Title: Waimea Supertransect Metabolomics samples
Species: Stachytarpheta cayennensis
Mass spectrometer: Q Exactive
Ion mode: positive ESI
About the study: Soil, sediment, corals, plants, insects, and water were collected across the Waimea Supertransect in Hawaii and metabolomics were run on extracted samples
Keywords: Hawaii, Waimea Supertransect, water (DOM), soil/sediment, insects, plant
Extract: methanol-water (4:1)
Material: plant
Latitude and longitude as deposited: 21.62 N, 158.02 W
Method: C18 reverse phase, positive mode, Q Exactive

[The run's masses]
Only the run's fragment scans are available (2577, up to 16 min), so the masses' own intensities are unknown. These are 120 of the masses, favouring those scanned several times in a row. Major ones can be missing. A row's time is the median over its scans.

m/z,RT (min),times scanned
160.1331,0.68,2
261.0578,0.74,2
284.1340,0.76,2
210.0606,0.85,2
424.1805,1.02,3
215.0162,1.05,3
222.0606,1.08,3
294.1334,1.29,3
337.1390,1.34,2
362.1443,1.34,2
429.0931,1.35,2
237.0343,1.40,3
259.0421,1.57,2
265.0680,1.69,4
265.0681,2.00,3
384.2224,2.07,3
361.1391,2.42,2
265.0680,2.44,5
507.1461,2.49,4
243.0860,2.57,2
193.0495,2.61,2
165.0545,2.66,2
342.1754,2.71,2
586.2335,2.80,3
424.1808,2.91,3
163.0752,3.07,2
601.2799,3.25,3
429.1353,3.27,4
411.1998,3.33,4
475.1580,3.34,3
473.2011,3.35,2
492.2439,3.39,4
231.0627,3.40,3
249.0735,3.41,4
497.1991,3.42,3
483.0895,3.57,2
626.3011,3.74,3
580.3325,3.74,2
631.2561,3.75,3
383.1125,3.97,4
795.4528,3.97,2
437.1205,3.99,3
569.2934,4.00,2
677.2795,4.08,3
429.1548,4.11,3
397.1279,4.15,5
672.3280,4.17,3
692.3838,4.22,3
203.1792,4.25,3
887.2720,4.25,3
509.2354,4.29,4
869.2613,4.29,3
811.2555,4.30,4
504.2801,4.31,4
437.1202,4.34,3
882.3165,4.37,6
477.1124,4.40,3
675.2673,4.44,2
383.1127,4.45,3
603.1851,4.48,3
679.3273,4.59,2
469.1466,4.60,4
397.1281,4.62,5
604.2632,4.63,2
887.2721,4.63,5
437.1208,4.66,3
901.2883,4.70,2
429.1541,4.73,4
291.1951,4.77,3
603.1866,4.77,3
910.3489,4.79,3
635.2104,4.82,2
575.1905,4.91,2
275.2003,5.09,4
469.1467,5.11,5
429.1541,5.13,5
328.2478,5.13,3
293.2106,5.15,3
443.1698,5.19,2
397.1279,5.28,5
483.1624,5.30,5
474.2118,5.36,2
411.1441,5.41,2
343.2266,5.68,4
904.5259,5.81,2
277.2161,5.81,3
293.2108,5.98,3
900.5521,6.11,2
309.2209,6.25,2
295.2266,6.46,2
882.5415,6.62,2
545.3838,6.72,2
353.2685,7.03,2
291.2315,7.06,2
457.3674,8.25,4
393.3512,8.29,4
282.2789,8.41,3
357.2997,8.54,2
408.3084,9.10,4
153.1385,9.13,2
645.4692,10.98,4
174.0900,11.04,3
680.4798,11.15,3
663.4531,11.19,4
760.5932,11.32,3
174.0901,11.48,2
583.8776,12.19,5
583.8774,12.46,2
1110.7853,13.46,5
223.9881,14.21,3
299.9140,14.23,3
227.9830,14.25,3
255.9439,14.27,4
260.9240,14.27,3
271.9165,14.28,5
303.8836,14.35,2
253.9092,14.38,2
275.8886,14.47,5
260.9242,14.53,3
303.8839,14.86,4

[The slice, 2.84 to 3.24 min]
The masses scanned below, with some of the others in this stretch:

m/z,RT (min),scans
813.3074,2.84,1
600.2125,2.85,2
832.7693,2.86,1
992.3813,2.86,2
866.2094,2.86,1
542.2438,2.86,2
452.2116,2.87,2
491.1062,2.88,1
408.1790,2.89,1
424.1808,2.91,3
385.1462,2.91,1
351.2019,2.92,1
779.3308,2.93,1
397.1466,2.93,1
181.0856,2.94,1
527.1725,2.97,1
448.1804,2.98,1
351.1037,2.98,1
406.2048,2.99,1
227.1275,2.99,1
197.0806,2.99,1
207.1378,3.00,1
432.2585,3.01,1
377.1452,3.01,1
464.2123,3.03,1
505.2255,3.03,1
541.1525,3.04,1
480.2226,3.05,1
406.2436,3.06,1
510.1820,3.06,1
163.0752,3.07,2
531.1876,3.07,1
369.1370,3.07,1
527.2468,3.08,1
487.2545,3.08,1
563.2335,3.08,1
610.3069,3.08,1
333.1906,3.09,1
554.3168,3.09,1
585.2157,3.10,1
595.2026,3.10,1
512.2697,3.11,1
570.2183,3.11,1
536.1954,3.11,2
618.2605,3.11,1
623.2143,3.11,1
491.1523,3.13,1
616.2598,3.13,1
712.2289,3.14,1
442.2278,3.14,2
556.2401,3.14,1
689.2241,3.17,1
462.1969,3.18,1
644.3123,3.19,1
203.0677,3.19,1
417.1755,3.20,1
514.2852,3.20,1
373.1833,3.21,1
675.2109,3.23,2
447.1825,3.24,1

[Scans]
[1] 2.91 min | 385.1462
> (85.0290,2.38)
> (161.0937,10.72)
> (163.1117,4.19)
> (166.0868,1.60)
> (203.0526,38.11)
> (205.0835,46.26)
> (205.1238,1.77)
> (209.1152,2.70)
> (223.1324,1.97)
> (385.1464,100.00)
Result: [M+Na]+ of C16H26O9; probably CC1=C(COC2OC(CO)C(O)C(O)C2O)C(C(CO)C(=O)O)CC1 or a near isomer.
Annotated peaks:
85.0290 = C4H5O2+
161.0937 = C9H14NaO+
163.1117 = C11H15O+
203.0526 = C6H12NaO6+
205.0835 = C10H14NaO3+
209.1152 = C10H18NaO3+
223.1324 = C13H19O3+
385.1464 = C16H26NaO9+ (precursor)

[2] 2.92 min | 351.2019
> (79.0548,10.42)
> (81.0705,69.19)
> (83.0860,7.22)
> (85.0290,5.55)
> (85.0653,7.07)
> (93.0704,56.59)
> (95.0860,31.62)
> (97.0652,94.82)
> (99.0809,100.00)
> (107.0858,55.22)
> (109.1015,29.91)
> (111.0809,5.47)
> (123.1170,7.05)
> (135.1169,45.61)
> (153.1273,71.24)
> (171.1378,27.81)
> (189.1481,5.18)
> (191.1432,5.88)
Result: Best ion formula, uncertain: C16H31O8+.
Annotated peaks:
79.0548 = C6H7+
81.0705 = C6H9+
83.0860 = C6H11+
85.0290 = C4H5O2+
85.0653 = C5H9O+
93.0704 = C7H9+
95.0860 = C7H11+
97.0652 = C6H9O+
99.0809 = C6H11O+
107.0858 = C8H11+
109.1015 = C8H13+
111.0809 = C7H11O+
123.1170 = C9H15+
135.1169 = C10H15+
153.1273 = C10H17O+
171.1378 = C10H19O2+
189.1481 = C10H21O3+
191.1432 = C13H19O+

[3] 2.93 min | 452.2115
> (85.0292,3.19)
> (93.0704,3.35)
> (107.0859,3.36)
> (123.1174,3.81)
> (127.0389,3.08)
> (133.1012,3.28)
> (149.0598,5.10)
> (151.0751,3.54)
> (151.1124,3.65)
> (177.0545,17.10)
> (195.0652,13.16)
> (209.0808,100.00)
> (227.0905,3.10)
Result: Tentatively 7-O-Ethylmorroniside, CCOC1CC2C(C(=O)OC)=COC(OC3OC(CO)C(O)C(O)C3O)C2C(C)O1 or a related isomer (C19H30O11, [M+NH4]+).
Annotated peaks:
149.0598 = C9H9O2+
177.0545 = C10H9O3+
195.0652 = C10H11O4+
209.0808 = C11H13O4+
Candidates for C19H30O11 [M+NH4]+, with the chance of each:
7-O-Ethylmorroniside, CCOC1CC2C(C(=O)OC)=COC(OC3OC(CO)C(O)C(O)C3O)C2C(C)O1, p=0.36
Secologanin dimethyl acetal, C=CC1C(OC2OC(CO)C(O)C(O)C2O)OC=C(C(=O)OC)C1CC(OC)OC, p=0.04
CCOC1CC(C)(O)C2C(OC3OC(CO)C(O)C(O)C3O)OC=C(C(=O)OC)C12 (in silico), p=0.04
CCOC1(C)CC(O)C2C(C(=O)OC)=COC(OC3OC(CO)C(O)C(O)C3O)C21 (in silico), p=0.03
something else, p=0.53

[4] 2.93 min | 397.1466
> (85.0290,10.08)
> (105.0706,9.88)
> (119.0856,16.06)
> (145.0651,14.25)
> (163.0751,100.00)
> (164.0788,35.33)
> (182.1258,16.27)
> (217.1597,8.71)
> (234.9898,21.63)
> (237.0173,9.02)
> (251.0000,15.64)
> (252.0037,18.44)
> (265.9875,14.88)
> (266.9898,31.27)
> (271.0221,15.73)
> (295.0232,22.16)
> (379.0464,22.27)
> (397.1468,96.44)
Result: Small ions: 119.0856 C9H11+, 85.0290 C4H5O2+. No confident formula. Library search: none.

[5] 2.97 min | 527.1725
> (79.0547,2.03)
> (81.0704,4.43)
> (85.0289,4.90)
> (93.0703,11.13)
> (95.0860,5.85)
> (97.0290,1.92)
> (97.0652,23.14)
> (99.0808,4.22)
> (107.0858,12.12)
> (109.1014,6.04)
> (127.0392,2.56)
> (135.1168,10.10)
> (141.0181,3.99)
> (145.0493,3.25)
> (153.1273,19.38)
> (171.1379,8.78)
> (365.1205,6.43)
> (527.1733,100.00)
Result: Best ion formula, uncertain: C22H32NaO13+.
Annotated peaks:
79.0547 = C6H7+
81.0704 = C6H9+
85.0289 = C4H5O2+
93.0703 = C7H9+
95.0860 = C7H11+
97.0290 = C5H5O2+
97.0652 = C6H9O+
99.0808 = C6H11O+
107.0858 = C8H11+
109.1014 = C8H13+
127.0392 = C6H7O3+
135.1168 = C10H15+
141.0181 = C6H5O4+
145.0493 = C6H9O4+
153.1273 = C10H17O+
171.1379 = C10H19O2+
365.1205 = C16H22NaO8+
527.1733 = C22H32NaO13+ (precursor)

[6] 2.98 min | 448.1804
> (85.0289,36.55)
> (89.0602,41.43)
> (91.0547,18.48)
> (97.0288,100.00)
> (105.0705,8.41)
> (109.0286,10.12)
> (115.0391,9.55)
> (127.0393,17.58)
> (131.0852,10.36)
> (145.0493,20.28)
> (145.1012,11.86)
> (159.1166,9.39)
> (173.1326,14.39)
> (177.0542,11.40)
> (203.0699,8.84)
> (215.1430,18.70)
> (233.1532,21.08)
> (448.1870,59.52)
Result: Formula candidates: C19H30NO11+, score 0.88. If C19H30NO11+: assigned product ions: 233.1532 C15H21O2+, 215.1430 C15H19O+, 203.0699 C12H11O3+, 177.0542 C10H9O3+, 173.1326 C13H17+, 159.1166 C12H15+, 145.1012 C11H13+, 145.0493 C6H9O4+, 131.0852 C10H11+, 127.0393 C6H7O3+, 115.0391 C5H7O3+, 109.0286 C6H5O2+, 105.0705 C8H9+, 97.0288 C5H5O2+, 91.0547 C7H7+, 89.0602 C4H9O2+, 85.0289 C4H5O2+. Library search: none.

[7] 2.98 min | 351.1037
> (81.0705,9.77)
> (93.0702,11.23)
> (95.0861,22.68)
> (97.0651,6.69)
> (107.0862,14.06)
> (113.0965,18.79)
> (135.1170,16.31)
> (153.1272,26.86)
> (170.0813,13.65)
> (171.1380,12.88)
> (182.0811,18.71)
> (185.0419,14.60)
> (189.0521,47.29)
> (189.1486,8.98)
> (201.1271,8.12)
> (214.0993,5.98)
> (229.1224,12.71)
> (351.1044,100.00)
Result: Neutral losses: C6H10O5 to 189.0521. Small ions: 153.1272 C10H17O+, 135.1170 C10H15+, 113.0965 C7H13O+, 107.0862 C8H11+, 97.0651 C6H9O+, 95.0861 C7H11+, 93.0702 C7H9+, 81.0705 C6H9+. Formula candidates: C13H23N2O5S2+, score 0.10. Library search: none.

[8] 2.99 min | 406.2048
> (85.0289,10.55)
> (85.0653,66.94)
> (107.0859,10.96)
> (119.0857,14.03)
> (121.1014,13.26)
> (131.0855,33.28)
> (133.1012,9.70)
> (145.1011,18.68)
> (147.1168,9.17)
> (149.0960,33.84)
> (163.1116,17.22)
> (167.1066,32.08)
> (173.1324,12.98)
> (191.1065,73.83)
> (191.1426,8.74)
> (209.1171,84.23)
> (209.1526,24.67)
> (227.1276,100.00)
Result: Small ions: 173.1324 C13H17+, 163.1116 C11H15O+, 149.0960 C10H13O+, 147.1168 C11H15+, 145.1011 C11H13+, 133.1012 C10H13+, 131.0855 C10H11+, 121.1014 C9H13+, 119.0857 C9H11+, 107.0859 C8H11+, 85.0653 C5H9O+, 85.0289 C4H5O2+. Formula candidates: C22H32NO4S+, score 0.42. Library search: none.

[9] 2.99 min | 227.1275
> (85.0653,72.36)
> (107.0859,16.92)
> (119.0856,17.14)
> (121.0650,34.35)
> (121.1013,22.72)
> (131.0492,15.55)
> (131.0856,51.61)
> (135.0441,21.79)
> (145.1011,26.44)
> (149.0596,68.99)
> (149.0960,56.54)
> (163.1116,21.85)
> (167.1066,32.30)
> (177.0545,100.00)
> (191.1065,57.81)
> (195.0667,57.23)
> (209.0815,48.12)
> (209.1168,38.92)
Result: C12H19O4+; most likely C12H18O4 as [M+H]+. No structure assigned.
Annotated peaks:
85.0653 = C5H9O+
107.0859 = C8H11+
119.0856 = C9H11+
121.0650 = C8H9O+
121.1013 = C9H13+
131.0492 = C9H7O+
131.0856 = C10H11+
145.1011 = C11H13+
149.0596 = C9H9O2+
149.0960 = C10H13O+
163.1116 = C11H15O+
167.1066 = C10H15O2+
191.1065 = C12H15O2+
209.1168 = C12H17O3+

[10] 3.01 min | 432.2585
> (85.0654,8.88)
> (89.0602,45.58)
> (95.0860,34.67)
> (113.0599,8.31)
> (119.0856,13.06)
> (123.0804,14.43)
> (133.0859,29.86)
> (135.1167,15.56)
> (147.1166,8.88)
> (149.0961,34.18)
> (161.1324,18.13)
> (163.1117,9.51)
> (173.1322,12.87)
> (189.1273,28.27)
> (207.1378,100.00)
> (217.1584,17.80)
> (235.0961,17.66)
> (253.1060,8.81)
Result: C21H38NO8+; most likely C21H34O8 as [M+NH4]+. No structure assigned.
Annotated peaks:
85.0654 = C5H9O+
89.0602 = C4H9O2+
95.0860 = C7H11+
113.0599 = C6H9O2+
119.0856 = C9H11+
123.0804 = C8H11O+
133.0859 = C6H13O3+
135.1167 = C10H15+
147.1166 = C11H15+
149.0961 = C10H13O+
161.1324 = C12H17+
163.1117 = C11H15O+
173.1322 = C13H17+
189.1273 = C13H17O+
207.1378 = C13H19O2+
217.1584 = C15H21O+
235.0961 = C13H15O4+

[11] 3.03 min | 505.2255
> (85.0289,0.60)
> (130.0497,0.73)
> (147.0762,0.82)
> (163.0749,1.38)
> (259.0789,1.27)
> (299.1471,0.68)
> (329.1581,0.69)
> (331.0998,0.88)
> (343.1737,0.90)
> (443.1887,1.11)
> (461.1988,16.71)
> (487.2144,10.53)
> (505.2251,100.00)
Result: Best ion formula, uncertain: C21H38NaO12+.
Annotated peaks:
163.0749 = C10H11O2+
259.0789 = C9H16NaO7+
299.1471 = C13H24NaO6+
329.1581 = C14H26NaO7+
331.0998 = C12H20NaO9+
343.1737 = C15H28NaO7+
443.1887 = C19H32NaO10+
461.1988 = C19H34NaO11+
487.2144 = C21H36NaO11+
505.2251 = C21H38NaO12+ (precursor)

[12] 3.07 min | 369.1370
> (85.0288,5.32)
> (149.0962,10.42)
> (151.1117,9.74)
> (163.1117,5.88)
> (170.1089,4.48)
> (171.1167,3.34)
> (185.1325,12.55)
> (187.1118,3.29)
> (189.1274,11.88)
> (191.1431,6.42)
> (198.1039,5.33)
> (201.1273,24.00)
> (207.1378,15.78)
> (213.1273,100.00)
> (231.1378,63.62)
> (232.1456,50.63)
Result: Small ions: 163.1117 C11H15O+, 151.1117 C10H15O+, 149.0962 C10H13O+, 85.0288 C4H5O2+. Formula candidates: C18H25O6S+, score 0.31. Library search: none.

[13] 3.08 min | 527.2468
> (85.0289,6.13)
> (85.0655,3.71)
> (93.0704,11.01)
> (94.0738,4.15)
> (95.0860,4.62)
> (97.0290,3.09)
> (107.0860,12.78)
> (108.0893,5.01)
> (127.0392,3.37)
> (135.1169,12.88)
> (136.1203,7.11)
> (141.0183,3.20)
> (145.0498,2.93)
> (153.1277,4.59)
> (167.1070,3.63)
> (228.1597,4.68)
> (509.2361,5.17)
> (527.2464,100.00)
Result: Best ion formula, uncertain: C21H44KO12+. This ion alone may not settle the call.
Annotated peaks:
85.0289 = C4H5O2+
85.0655 = C5H9O+
93.0704 = C7H9+
95.0860 = C7H11+
97.0290 = C5H5O2+
107.0860 = C8H11+
127.0392 = C6H7O3+
135.1169 = C10H15+
141.0183 = C6H5O4+
145.0498 = C6H9O4+
153.1277 = C10H17O+
167.1070 = C10H15O2+
509.2361 = C21H42KO11+
527.2464 = C21H44KO12+ (precursor)

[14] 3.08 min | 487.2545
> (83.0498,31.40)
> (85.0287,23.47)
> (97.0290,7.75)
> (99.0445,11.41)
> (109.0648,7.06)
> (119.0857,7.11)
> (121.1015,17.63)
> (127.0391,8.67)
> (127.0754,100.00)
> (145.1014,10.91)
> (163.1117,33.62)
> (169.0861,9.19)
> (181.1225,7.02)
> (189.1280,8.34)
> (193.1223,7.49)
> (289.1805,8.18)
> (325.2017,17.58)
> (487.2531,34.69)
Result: Neutral losses: C6H10O5 to 325.2017. Small ions: 163.1117 C11H15O+, 145.1014 C11H13+, 127.0754 C7H11O2+, 127.0391 C6H7O3+, 121.1015 C9H13+, 119.0857 C9H11+, 109.0648 C7H9O+, 99.0445 C5H7O2+, 97.0290 C5H5O2+, 85.0287 C4H5O2+, 83.0498 C5H7O+. Formula candidates: C24H39O10+, score 0.32. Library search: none.

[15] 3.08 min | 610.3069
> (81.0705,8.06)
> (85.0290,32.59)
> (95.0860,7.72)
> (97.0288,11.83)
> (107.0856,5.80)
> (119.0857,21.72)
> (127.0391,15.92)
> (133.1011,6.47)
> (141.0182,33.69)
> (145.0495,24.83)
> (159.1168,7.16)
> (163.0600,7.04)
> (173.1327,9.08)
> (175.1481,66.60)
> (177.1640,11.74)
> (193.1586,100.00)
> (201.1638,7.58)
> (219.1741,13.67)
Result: C27H48NO14+; most likely C27H44O14 as [M+NH4]+. No structure assigned.
Annotated peaks:
81.0705 = C6H9+
85.0290 = C4H5O2+
95.0860 = C7H11+
97.0288 = C5H5O2+
107.0856 = C8H11+
119.0857 = C9H11+
127.0391 = C6H7O3+
133.1011 = C10H13+
141.0182 = C6H5O4+
145.0495 = C6H9O4+
159.1168 = C12H15+
163.0600 = C6H11O5+
173.1327 = C13H17+
175.1481 = C13H19+
177.1640 = C13H21+
193.1586 = C13H21O+
201.1638 = C15H21+
219.1741 = C15H23O+

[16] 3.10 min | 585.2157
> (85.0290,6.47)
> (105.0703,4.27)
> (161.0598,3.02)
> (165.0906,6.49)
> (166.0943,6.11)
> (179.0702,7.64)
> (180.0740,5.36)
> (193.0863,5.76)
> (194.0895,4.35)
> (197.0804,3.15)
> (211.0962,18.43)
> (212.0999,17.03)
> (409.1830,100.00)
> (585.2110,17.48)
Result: Ion formula C25H38NaO14+; adduct and structure open. This ion alone may not settle the call.
Annotated peaks:
85.0290 = C4H5O2+
105.0703 = C8H9+
165.0906 = C10H13O2+
179.0702 = C10H11O3+
193.0863 = C11H13O3+
211.0962 = C11H15O4+
409.1830 = C19H30NaO8+
585.2110 = C25H38NaO14+ (precursor)

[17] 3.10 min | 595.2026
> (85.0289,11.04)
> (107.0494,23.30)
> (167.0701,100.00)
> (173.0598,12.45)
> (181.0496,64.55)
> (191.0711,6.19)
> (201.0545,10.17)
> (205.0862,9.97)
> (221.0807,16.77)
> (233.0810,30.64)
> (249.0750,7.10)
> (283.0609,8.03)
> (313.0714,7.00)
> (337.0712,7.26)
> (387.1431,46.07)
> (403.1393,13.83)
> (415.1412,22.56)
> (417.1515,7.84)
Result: Tentatively COc1cc(C2OCC3(O)C(c4cc(OC)c(OC5OC(CO)C(O)C(O)C5O)c(OC)c4)OCC23O)cc(OC)c1O or a related isomer (C28H36O15, [M+H-H2O]+). Class: Lignan glycosides.
Annotated peaks:
85.0289 = C4H5O2+
107.0494 = C7H7O+
167.0701 = C9H11O3+
173.0598 = C11H9O2+
181.0496 = C9H9O4+
191.0711 = C11H11O3+
201.0545 = C12H9O3+
205.0862 = C12H13O3+
221.0807 = C12H13O4+
233.0810 = C13H13O4+
283.0609 = C16H11O5+
313.0714 = C17H13O6+
403.1393 = C21H23O8+

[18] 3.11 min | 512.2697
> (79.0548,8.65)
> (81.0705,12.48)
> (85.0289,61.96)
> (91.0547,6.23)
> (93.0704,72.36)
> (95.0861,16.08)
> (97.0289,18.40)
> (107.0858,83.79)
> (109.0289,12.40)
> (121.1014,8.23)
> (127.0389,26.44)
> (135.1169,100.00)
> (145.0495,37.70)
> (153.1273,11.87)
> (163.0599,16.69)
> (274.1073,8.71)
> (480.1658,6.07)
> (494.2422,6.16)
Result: C22H42NO12+; most likely C22H38O12 as [M+NH4]+. No structure assigned. Class: Prenol lipids.
Annotated peaks:
79.0548 = C6H7+
81.0705 = C6H9+
85.0289 = C4H5O2+
91.0547 = C7H7+
93.0704 = C7H9+
95.0861 = C7H11+
97.0289 = C5H5O2+
107.0858 = C8H11+
109.0289 = C6H5O2+
121.1014 = C9H13+
127.0389 = C6H7O3+
135.1169 = C10H15+
145.0495 = C6H9O4+
153.1273 = C10H17O+
163.0599 = C6H11O5+
274.1073 = C15H16NO4+

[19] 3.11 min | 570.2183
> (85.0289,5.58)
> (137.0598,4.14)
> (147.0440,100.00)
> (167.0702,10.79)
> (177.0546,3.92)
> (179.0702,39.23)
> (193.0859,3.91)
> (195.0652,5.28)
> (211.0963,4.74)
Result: [M+NH4]+, C26H32O13, COc1cc(C2OCC3(O)C(c4ccc(OC5OC(CO)C(O)C(O)C5O)c(OC)c4)OCC23O)ccc1O, Prinsepiol-4-O-Beta-D-Glucopyranoside [level 2] A positional isomer or stereoisomer could give the same spectrum.
Annotated peaks:
85.0289 = C4H5O2+
137.0598 = C8H9O2+
147.0440 = C9H7O2+
167.0702 = C9H11O3+
177.0546 = C10H9O3+
179.0702 = C10H11O3+
195.0652 = C10H11O4+

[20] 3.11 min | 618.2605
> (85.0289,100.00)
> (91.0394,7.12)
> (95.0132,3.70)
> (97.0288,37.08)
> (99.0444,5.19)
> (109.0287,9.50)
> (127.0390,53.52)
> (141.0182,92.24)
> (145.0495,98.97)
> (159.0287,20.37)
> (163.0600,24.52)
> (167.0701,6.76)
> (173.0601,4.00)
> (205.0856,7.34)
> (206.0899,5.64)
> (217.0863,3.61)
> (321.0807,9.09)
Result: C24H44NO17+; most likely C24H40O17 as [M+NH4]+. No structure assigned.
Annotated peaks:
85.0289 = C4H5O2+
91.0394 = C3H7O3+
97.0288 = C5H5O2+
99.0444 = C5H7O2+
109.0287 = C6H5O2+
127.0390 = C6H7O3+
141.0182 = C6H5O4+
145.0495 = C6H9O4+
159.0287 = C6H7O5+
163.0600 = C6H11O5+
167.0701 = C9H11O3+
173.0601 = C11H9O2+
205.0856 = C12H13O3+

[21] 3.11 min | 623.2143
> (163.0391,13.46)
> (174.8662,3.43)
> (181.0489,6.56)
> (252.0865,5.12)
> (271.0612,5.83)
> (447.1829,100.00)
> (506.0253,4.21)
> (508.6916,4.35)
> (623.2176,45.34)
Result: Comes out with scan 20, and the two masses fit one molecule, C24H40O17, as [M+NH4]+ there and [M+Na]+ here. So this ion is probably C24H40NaO17+.
Annotated peaks:
163.0391 = C9H7O3+
181.0489 = C9H9O4+
271.0612 = C15H11O5+
447.1829 = C18H32NaO11+
623.2176 = C24H40NaO17+ (precursor)

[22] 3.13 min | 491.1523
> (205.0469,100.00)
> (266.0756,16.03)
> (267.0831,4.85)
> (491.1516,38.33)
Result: C22H28NaO11+; most likely C22H28O11 as [M+Na]+. No structure assigned.
Annotated peaks:
205.0469 = C9H10NaO4+
266.0756 = C11H15NaO6+•
491.1516 = C22H28NaO11+ (precursor)
Candidates for C22H28O11 [M+Na]+, with the chance of each:
COc1cc(C(=O)C(CO)Oc2c(OC)cc(C(O)C(O)CO)cc2OC)cc(OC)c1O (in silico), p=0.19
something else, p=0.81

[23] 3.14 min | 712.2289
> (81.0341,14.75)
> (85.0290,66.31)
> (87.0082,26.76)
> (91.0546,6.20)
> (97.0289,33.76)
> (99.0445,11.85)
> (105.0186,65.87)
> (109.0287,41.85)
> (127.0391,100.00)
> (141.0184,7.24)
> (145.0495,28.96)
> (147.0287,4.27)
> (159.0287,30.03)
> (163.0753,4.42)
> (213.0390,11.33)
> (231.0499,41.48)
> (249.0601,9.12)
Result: C28H42NO20+; most likely C28H38O20 as [M+NH4]+. No structure assigned.
Annotated peaks:
81.0341 = C5H5O+
85.0290 = C4H5O2+
87.0082 = C3H3O3+
91.0546 = C7H7+
97.0289 = C5H5O2+
99.0445 = C5H7O2+
105.0186 = C3H5O4+
109.0287 = C6H5O2+
127.0391 = C6H7O3+
141.0184 = C6H5O4+
145.0495 = C6H9O4+
147.0287 = C5H7O5+
159.0287 = C6H7O5+
163.0753 = C10H11O2+
213.0390 = C9H9O6+
231.0499 = C9H11O7+
249.0601 = C9H13O8+

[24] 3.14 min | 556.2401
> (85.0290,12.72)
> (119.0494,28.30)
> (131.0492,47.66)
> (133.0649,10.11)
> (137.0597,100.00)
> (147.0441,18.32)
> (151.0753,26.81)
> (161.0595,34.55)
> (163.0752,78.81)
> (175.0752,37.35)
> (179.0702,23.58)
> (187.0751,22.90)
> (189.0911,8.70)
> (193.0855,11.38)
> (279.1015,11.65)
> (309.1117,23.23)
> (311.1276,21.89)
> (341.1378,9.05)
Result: Tentatively COc1cc(C(OC2OC(CO)C(O)C(O)C2O)C(CO)Oc2ccc(C=CCO)cc2OC)ccc1O or a related isomer (C26H34O12, [M+NH4]+).
Annotated peaks:
85.0290 = C4H5O2+
119.0494 = C8H7O+
131.0492 = C9H7O+
133.0649 = C9H9O+
137.0597 = C8H9O2+
147.0441 = C9H7O2+
151.0753 = C9H11O2+
161.0595 = C10H9O2+
163.0752 = C10H11O2+
175.0752 = C11H11O2+
179.0702 = C10H11O3+
187.0751 = C12H11O2+
189.0911 = C12H13O2+
193.0855 = C11H13O3+
279.1015 = C18H15O3+

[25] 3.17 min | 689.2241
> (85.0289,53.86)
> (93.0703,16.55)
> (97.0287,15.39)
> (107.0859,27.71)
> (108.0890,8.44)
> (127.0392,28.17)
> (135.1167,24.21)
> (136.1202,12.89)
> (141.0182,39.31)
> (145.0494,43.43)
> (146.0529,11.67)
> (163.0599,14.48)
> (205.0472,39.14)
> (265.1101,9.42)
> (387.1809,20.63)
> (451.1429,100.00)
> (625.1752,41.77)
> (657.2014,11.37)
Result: Small ions: 141.0182 C6H5O4+, 135.1167 C10H15+, 127.0392 C6H7O3+, 107.0859 C8H11+, 97.0287 C5H5O2+, 93.0703 C7H9+, 85.0289 C4H5O2+. No confident formula. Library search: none.

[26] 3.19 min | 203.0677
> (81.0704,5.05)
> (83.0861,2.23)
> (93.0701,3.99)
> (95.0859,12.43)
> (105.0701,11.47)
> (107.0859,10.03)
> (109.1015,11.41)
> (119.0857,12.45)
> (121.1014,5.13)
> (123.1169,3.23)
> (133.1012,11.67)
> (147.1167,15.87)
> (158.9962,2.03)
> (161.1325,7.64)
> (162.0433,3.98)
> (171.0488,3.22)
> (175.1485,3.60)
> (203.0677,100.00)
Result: Ion formula C10H12NaO3+; adduct and structure open.

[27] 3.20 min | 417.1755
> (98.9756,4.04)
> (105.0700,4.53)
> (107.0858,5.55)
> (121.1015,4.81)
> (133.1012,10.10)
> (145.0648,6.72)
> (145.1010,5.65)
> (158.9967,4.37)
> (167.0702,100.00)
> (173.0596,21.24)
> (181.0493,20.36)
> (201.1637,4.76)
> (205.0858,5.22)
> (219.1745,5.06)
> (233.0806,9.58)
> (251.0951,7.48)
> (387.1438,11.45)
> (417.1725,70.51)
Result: Small ions: 145.1010 C11H13+, 133.1012 C10H13+, 107.0858 C8H11+. No confident formula. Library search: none.

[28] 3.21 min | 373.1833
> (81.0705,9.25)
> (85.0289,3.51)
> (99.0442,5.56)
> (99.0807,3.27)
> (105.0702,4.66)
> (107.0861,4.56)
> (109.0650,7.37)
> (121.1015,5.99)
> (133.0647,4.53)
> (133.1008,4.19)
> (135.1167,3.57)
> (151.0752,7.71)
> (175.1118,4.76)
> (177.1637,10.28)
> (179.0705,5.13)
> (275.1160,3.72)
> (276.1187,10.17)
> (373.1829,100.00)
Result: Small ions: 135.1167 C10H15+, 121.1015 C9H13+, 109.0650 C7H9O+, 107.0861 C8H11+, 105.0702 C8H9+, 99.0807 C6H11O+, 99.0442 C5H7O2+, 85.0289 C4H5O2+, 81.0705 C6H9+. Formula candidates: C16H30NaO8+, score 0.21; C22H29O3S+, score 0.19. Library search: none.

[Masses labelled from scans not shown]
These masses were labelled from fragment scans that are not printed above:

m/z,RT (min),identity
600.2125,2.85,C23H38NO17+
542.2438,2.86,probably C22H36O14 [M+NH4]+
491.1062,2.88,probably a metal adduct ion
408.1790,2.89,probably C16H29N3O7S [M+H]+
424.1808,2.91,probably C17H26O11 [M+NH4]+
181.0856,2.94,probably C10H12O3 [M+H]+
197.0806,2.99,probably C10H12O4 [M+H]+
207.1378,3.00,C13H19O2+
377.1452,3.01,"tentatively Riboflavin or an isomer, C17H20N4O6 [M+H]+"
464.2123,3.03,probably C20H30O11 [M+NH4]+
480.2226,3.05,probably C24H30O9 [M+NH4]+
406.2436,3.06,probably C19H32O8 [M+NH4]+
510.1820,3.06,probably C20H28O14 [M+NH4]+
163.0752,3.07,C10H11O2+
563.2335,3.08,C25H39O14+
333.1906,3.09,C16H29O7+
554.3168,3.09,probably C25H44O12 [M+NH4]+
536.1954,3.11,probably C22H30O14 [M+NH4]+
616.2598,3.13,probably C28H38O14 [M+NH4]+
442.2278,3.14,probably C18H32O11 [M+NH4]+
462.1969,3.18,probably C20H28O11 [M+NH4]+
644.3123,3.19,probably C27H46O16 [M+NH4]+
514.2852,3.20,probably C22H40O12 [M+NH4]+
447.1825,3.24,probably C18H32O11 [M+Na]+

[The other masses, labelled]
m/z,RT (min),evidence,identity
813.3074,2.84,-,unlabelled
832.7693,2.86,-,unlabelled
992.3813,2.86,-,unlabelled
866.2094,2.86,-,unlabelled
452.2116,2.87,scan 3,"tentatively 7-O-Ethylmorroniside or an isomer, C19H30O11 [M+NH4]+"
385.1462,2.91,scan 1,"likely CC1=C(COC2OC(CO)C(O)C(O)C2O)C(C(CO)C(=O)O)CC1 or an isomer, C16H26O9 [M+Na]+"
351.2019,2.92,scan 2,tentatively C16H31O8+
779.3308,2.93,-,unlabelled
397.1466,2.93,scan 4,unlabelled
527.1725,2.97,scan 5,tentatively C22H32NaO13+
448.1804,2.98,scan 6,unlabelled
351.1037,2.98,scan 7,unlabelled
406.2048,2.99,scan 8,unlabelled
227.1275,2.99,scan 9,probably C12H18O4 [M+H]+
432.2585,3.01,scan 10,probably C21H34O8 [M+NH4]+
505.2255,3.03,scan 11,tentatively C21H38NaO12+
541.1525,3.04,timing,probably [M+Na]+ of the molecule that gives 536.1954 (C22H30O14)
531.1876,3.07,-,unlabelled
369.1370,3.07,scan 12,unlabelled
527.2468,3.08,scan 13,tentatively C21H44KO12+
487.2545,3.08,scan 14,unlabelled
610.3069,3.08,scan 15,probably C27H44O14 [M+NH4]+
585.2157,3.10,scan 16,probably C25H38NaO14+
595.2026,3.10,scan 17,"tentatively COc1cc(C2OCC3(O)C(c4cc(OC)c(OC5OC(CO)C(O)C(O)C5O)c(OC)c4)OCC23O)cc(OC)c1O or an isomer, C28H36O15 [M+H-H2O]+"
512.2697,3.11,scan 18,probably C22H38O12 [M+NH4]+
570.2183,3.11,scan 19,"putatively Prinsepiol-4-O-Beta-D-Glucopyranoside or an isomer, C26H32O13 [M+NH4]+"
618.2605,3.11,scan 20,probably C24H40O17 [M+NH4]+
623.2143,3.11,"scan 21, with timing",probably [M+Na]+ of the molecule that gives 618.2605 (C24H40O17)
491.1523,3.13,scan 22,probably C22H28O11 [M+Na]+
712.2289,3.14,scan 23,probably C28H38O20 [M+NH4]+
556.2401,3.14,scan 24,"tentatively COc1cc(C(OC2OC(CO)C(O)C(O)C2O)C(CO)Oc2ccc(C=CCO)cc2OC)ccc1O or an isomer, C26H34O12 [M+NH4]+"
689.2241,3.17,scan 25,unlabelled
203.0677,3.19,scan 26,probably C10H12NaO3+
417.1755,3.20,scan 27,unlabelled
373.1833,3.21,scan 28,unlabelled
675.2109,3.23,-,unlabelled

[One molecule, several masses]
- At 3.11 min, 2 masses probably come from one molecule, C22H30O14: 536.1954 [M+NH4]+ and 541.1525 [M+Na]+.
- At 3.11 min, 2 masses probably come from one molecule, C24H40O17: 618.2605 [M+NH4]+ and 623.2143 [M+Na]+.